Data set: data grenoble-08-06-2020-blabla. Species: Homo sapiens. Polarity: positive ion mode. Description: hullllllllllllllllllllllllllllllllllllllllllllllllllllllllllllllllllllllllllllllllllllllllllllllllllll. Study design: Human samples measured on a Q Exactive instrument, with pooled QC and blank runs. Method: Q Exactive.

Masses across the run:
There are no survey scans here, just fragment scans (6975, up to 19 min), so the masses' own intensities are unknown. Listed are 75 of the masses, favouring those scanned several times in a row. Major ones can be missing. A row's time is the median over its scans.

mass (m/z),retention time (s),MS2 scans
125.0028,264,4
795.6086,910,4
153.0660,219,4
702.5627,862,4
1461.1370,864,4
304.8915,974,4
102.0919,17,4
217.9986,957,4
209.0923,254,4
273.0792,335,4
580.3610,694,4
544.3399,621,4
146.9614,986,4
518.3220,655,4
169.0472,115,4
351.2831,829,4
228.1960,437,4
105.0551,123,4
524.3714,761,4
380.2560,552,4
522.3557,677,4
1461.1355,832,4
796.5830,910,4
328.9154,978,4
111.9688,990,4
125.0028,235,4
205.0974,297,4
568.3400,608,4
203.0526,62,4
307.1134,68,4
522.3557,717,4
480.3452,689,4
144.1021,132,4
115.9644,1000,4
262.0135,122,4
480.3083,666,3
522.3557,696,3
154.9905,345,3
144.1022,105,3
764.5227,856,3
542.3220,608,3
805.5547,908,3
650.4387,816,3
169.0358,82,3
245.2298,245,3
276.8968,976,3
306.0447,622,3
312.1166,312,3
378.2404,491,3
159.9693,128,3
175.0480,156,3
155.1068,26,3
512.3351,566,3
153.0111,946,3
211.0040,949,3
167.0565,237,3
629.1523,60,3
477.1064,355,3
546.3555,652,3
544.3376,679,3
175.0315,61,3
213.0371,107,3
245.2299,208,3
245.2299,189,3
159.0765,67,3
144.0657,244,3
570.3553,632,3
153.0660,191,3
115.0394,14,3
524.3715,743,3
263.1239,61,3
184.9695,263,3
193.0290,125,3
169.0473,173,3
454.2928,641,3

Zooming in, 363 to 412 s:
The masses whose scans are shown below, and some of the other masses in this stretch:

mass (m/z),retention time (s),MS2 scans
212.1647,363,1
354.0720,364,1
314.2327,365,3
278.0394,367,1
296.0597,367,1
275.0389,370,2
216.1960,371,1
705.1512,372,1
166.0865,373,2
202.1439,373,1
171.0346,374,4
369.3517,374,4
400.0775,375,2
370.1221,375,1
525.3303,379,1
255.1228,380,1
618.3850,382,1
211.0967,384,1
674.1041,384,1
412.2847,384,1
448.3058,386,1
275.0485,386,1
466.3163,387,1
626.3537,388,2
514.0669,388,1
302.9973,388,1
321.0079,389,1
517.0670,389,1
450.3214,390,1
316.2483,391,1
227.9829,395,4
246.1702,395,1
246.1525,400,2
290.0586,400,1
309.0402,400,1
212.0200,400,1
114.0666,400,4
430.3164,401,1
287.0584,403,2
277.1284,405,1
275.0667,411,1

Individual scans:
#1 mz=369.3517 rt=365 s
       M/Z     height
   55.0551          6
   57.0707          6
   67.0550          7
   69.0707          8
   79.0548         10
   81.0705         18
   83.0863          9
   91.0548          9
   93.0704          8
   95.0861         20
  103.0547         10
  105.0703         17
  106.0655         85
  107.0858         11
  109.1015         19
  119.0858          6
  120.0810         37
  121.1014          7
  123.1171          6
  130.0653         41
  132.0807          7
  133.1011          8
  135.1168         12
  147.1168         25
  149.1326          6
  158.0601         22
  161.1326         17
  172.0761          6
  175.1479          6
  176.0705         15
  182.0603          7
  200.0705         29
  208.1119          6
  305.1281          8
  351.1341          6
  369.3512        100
Small ions: 161.1326 C12H17+, 149.1326 C11H17+, 130.0653 C9H8N+, 123.1171 C9H15+, 121.1014 C9H13+, 120.0810 C8H10N+, 119.0858 C9H11+, 109.1015 C8H13+, 107.0858 C8H11+, 106.0655 C7H8N+, 105.0703 C8H9+, 103.0547 C8H7+, 95.0861 C7H11+, 93.0704 C7H9+, 91.0548 C7H7+, 83.0863 C6H11+, 81.0705 C6H9+, 79.0548 C6H7+, 69.0707 C5H9+, 67.0550 C5H7+. Often a marker: 130.0653 (indole methylene), 120.0810 (phenylalanine immonium); isomers are possible. No formula scored well. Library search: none.

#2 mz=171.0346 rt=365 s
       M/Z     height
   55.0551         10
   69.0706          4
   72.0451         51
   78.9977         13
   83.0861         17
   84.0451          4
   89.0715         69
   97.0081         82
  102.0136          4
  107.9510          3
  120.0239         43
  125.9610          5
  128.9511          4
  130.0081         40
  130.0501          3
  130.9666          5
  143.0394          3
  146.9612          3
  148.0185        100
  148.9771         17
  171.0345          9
No formula scored well. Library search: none.

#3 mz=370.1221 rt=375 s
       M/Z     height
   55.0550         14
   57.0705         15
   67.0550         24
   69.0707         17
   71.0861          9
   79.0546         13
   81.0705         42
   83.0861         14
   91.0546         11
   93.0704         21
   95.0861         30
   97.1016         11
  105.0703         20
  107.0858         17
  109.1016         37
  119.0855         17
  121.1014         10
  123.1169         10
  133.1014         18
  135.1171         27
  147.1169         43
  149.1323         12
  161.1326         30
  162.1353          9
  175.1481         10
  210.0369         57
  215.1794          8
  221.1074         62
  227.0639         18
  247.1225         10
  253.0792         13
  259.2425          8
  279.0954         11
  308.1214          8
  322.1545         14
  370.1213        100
Likely formula C19H19N3O3S ([M+H]+, ion C19H20N3O3S+). A better scan would help confirm this. (p = 0.85).
Chance of each structure for C19H19N3O3S [M+H]+: O=C(O)C[N+]1([O-])CCN(C2=Nc3ccccc3Sc3ccccc32)CC1 (in silico) 0.15; something else 0.85
Peak assignments: 55.0550: C4H7+; 57.0705: C4H9+; 67.0550: C5H7+; 69.0707: C5H9+; 71.0861: C5H11+; 79.0546: C6H7+; 81.0705: C6H9+; 83.0861: C6H11+; 91.0546: C7H7+; 93.0704: C7H9+; 95.0861: C7H11+; 97.1016: C7H13+; 105.0703: C8H9+; 107.0858: C8H11+; 109.1016: C8H13+; 119.0855: C9H11+; 121.1014: C9H13+; 123.1169: C9H15+; 133.1014: C10H13+; 135.1171: C10H15+; 147.1169: C11H15+; 221.1074: C15H13N2+; 227.0639: C13H11N2S+; 279.0954: C17H15N2S+ (loss of C2H5NO3); 370.1213: C19H20N3O3S+ (precursor)

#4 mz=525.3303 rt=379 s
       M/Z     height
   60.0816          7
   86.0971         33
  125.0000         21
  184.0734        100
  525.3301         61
Probably PC 16:1, C24H46NO8P, as [M+NH4]+. (p = 0.80).
Peak assignments: 60.0816: C3H10N+; 86.0971: C5H12N+; 125.0000: C2H6O4P+; 184.0734: C5H15NO4P+; 525.3301: C24H50N2O8P+ (precursor)

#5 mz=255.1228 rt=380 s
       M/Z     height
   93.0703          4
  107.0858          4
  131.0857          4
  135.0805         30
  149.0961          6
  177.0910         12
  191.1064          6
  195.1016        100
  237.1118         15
Tentatively 3,4-dimethyl-5-carboxyethyl-2-furanbutanoic acid, Cc1c(CCCC(=O)O)oc(CCC(=O)O)c1C or a related isomer (C13H18O5, [M+H]+). (p = 0.51).
Chance of each structure for C13H18O5 [M+H]+: 3,4-dimethyl-5-carboxyethyl-2-furanbutanoic acid, Cc1c(CCCC(=O)O)oc(CCC(=O)O)c1C 0.33; 4-methyl-5-carboxyethyl-2-furanpentanoic acid, Cc1cc(CCCCC(=O)O)oc1CCC(=O)O 0.19; something else 0.48
Peak assignments: 135.0805: C9H11O+; 149.0961: C10H13O+; 177.0910: C11H13O2+ (loss of C2H6O3); 195.1016: C11H15O3+ (loss of C2H4O2)

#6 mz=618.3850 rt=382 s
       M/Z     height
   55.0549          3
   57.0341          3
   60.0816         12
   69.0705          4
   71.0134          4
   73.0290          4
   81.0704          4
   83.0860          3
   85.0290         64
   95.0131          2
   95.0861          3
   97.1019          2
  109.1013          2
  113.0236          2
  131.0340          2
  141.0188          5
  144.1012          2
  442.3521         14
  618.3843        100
Likely formula C31H55NO11 ([M+H]+, ion C31H56NO11+). (p = 0.84). Class: Fatty Acyls.
Peak assignments: 55.0549: C4H7+; 57.0341: C3H5O+; 60.0816: C3H10N+; 69.0705: C5H9+; 71.0134: C3H3O2+; 73.0290: C3H5O2+; 81.0704: C6H9+; 83.0860: C6H11+; 85.0290: C4H5O2+; 95.0861: C7H11+; 141.0188: C6H5O4+; 618.3843: C31H56NO11+ (precursor)

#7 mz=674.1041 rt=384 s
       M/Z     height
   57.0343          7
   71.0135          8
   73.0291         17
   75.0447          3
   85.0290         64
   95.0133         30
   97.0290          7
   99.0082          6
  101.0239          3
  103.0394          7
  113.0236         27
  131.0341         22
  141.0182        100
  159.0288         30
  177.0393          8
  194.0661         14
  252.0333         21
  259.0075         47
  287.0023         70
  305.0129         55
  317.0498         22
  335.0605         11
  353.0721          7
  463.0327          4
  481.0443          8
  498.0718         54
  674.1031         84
Small ions: 113.0236 C5H5O3+, 103.0394 C4H7O3+, 99.0082 C4H3O3+, 97.0290 C5H5O2+, 95.0133 C5H3O2+, 85.0290 C4H5O2+, 73.0291 C3H5O2+, 71.0135 C3H3O2+. No formula scored well. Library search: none.

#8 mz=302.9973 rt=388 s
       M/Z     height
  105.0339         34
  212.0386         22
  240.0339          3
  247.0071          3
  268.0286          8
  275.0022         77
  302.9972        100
Likely formula C16H8Cl2O2 ([M+H]+, ion C16H9Cl2O2+).

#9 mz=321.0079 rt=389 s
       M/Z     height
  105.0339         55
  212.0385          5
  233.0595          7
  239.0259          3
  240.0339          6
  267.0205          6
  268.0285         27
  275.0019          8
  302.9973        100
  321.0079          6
Likely formula C16H10Cl2O3 ([M+H]+, ion C16H11Cl2O3+).

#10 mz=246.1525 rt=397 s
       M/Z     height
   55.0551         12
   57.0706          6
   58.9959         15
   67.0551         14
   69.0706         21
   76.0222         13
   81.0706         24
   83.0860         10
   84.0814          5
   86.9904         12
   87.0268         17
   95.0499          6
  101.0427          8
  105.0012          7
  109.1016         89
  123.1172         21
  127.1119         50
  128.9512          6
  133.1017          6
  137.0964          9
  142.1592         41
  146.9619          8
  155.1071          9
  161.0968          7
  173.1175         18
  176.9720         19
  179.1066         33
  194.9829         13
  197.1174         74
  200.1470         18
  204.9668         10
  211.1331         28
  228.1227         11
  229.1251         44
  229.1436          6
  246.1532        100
[M+H]+ of C12H23NO2S; best candidate, uncertain: 2-octyl-1,3-thiazolidine-4-carboxylic acid, CCCCCCCCC1NC(C(=O)O)CS1. (p = 0.63). Class: Carboxylic acids and derivatives.
Chance of each structure for C12H23NO2S [M+H]+: 2-octyl-1,3-thiazolidine-4-carboxylic acid, CCCCCCCCC1NC(C(=O)O)CS1 0.63; something else 0.37
Peak assignments: 55.0551: C4H7+; 57.0706: C4H9+; 58.9959: C2H3S+; 67.0551: C5H7+; 69.0706: C5H9+; 76.0222: C2H6NS+; 81.0706: C6H9+; 83.0860: C6H11+; 84.0814: C5H10N+; 86.9904: C3H3OS+; 87.0268: C4H7S+; 95.0499: C6H7O+; 101.0427: C5H9S+; 105.0012: C3H5O2S+; 109.1016: C8H13+; 123.1172: C9H15+; 127.1119: C8H15O+; 133.1017: C10H13+; 137.0964: C9H13O+; 142.1592: C9H20N+; 155.1071: C9H15O2+ (loss of C3H9NS); 200.1470: C11H22NS+ (loss of CH2O2); 246.1532: C12H24NO2S+ (precursor)

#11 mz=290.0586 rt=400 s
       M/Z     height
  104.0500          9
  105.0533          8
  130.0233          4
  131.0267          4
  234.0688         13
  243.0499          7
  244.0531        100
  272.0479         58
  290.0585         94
Tentative composition C15H13ClNO3+. (p = 0.69).
Chance of each structure for C15H12ClNO3 [M+H]+: 2-[2-amino-3-(4-chlorobenzoyl)phenyl]acetic acid, Nc1c(CC(=O)O)cccc1C(=O)c1ccc(Cl)cc1 0.14; something else 0.86
Peak assignments: 104.0500: C7H6N+; 234.0688: C13H13ClNO+ (loss of C2O2); 244.0531: C14H11ClNO+ (loss of CH2O2); 272.0479: C15H11ClNO2+ (loss of H2O); 290.0585: C15H13ClNO3+ (precursor)

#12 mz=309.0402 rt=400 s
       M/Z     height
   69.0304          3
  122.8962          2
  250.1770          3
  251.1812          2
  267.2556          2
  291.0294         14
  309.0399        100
Composition C15H11ClN2NaO2+; not identified further. This ion alone may not settle the call.

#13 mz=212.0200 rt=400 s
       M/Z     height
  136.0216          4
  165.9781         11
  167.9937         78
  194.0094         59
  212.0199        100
Likely 2-(1,3-benzothiazol-2-ylsulfanyl)ethanol, OCCSc1nc2ccccc2s1 (C9H9NOS2, [M+H]+). (p = 0.79). Class: Benzothiazoles.
Chance of each structure for C9H9NOS2 [M+H]+: 2-(1,3-benzothiazol-2-ylsulfanyl)ethanol, OCCSc1nc2ccccc2s1 0.79; something else 0.21
Peak assignments: 136.0216: C7H6NS+ from *c1nc2ccccc2s1; 165.9781: C7H4NS2+ (loss of C2H6O); 167.9937: C7H6NS2+ (loss of C2H4O); 194.0094: C9H8NS2+ (loss of H2O); 212.0199: C9H10NOS2+ (precursor)

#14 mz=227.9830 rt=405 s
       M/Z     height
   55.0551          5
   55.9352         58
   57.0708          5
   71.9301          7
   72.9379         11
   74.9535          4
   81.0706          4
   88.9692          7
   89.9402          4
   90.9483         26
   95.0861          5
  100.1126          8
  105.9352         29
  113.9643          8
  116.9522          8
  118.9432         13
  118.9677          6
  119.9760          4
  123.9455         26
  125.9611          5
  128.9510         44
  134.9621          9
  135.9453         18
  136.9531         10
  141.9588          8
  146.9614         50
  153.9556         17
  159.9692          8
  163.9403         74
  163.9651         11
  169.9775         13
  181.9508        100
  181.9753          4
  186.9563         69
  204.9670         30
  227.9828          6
Likely inorganic or metal-containing ion. (p = 0.80)

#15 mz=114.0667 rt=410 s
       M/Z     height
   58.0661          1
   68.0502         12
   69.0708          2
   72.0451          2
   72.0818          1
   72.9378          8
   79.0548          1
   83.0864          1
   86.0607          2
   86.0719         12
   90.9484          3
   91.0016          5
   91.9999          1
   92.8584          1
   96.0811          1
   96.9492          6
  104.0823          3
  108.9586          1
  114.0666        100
Tentative composition C4H8N3O+. The call may need more than this one scan.

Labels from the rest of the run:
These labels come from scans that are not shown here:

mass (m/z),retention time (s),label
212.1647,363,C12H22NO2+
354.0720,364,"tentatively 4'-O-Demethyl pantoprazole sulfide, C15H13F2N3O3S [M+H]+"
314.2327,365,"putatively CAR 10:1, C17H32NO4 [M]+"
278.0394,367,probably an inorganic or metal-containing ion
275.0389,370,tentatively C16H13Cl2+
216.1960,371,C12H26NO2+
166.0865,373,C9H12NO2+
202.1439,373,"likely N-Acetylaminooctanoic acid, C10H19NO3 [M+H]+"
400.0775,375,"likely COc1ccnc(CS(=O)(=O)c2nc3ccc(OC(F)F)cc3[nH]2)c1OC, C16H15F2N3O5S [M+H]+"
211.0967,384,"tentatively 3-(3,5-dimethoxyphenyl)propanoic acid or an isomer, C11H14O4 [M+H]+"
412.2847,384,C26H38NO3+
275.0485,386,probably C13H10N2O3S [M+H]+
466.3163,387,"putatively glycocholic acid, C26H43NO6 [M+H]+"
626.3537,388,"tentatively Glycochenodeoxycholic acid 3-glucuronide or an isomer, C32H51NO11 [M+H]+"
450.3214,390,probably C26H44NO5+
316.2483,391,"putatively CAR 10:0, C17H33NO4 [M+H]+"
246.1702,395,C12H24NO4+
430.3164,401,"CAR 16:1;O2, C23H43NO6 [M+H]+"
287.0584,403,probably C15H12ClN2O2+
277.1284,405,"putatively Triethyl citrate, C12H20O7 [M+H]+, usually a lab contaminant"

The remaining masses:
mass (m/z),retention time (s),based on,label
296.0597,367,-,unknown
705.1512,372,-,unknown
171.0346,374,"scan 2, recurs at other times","unknown (perhaps background, or a peak's tail)"
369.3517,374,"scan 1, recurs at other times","unknown (perhaps background, or a peak's tail)"
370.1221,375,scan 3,probably C19H19N3O3S [M+H]+
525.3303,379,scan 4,"likely PC 16:1, C24H46NO8P [M+NH4]+"
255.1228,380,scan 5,"tentatively 3,4-dimethyl-5-carboxyethyl-2-furanbutanoic acid or an isomer, C13H18O5 [M+H]+"
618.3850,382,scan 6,probably C31H55NO11 [M+H]+
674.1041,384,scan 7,unknown
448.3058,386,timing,probably [M+H-H2O]+ of the molecule that gives 466.3163 (putatively glycocholic acid)
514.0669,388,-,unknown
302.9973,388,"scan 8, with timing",probably [M+H-H2O]+ of the molecule that gives 321.0079 (C16H10Cl2O3)
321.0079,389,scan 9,probably C16H10Cl2O3 [M+H]+
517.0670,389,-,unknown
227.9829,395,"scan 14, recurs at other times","probably an inorganic or metal-containing ion (perhaps background, or a peak's tail)"
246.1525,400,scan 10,"tentatively 2-octyl-1,3-thiazolidine-4-carboxylic acid, C12H23NO2S [M+H]+"
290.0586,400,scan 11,tentatively C15H13ClNO3+
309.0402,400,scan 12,probably C15H11ClN2NaO2+
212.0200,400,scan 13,"likely 2-(1,3-benzothiazol-2-ylsulfanyl)ethanol, C9H9NOS2 [M+H]+, usually a lab contaminant"
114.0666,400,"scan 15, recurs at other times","tentatively C4H8N3O+ (perhaps background, or a peak's tail)"
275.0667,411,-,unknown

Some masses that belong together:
- At 387 s, 2 masses probably come from one molecule, putatively glycocholic acid (C26H43NO6): 466.3163 [M+H]+ and 448.3058 [M+H-H2O]+.
- At 389 s, 2 masses probably come from one molecule, C16H10Cl2O3: 321.0079 [M+H]+ and 302.9973 [M+H-H2O]+.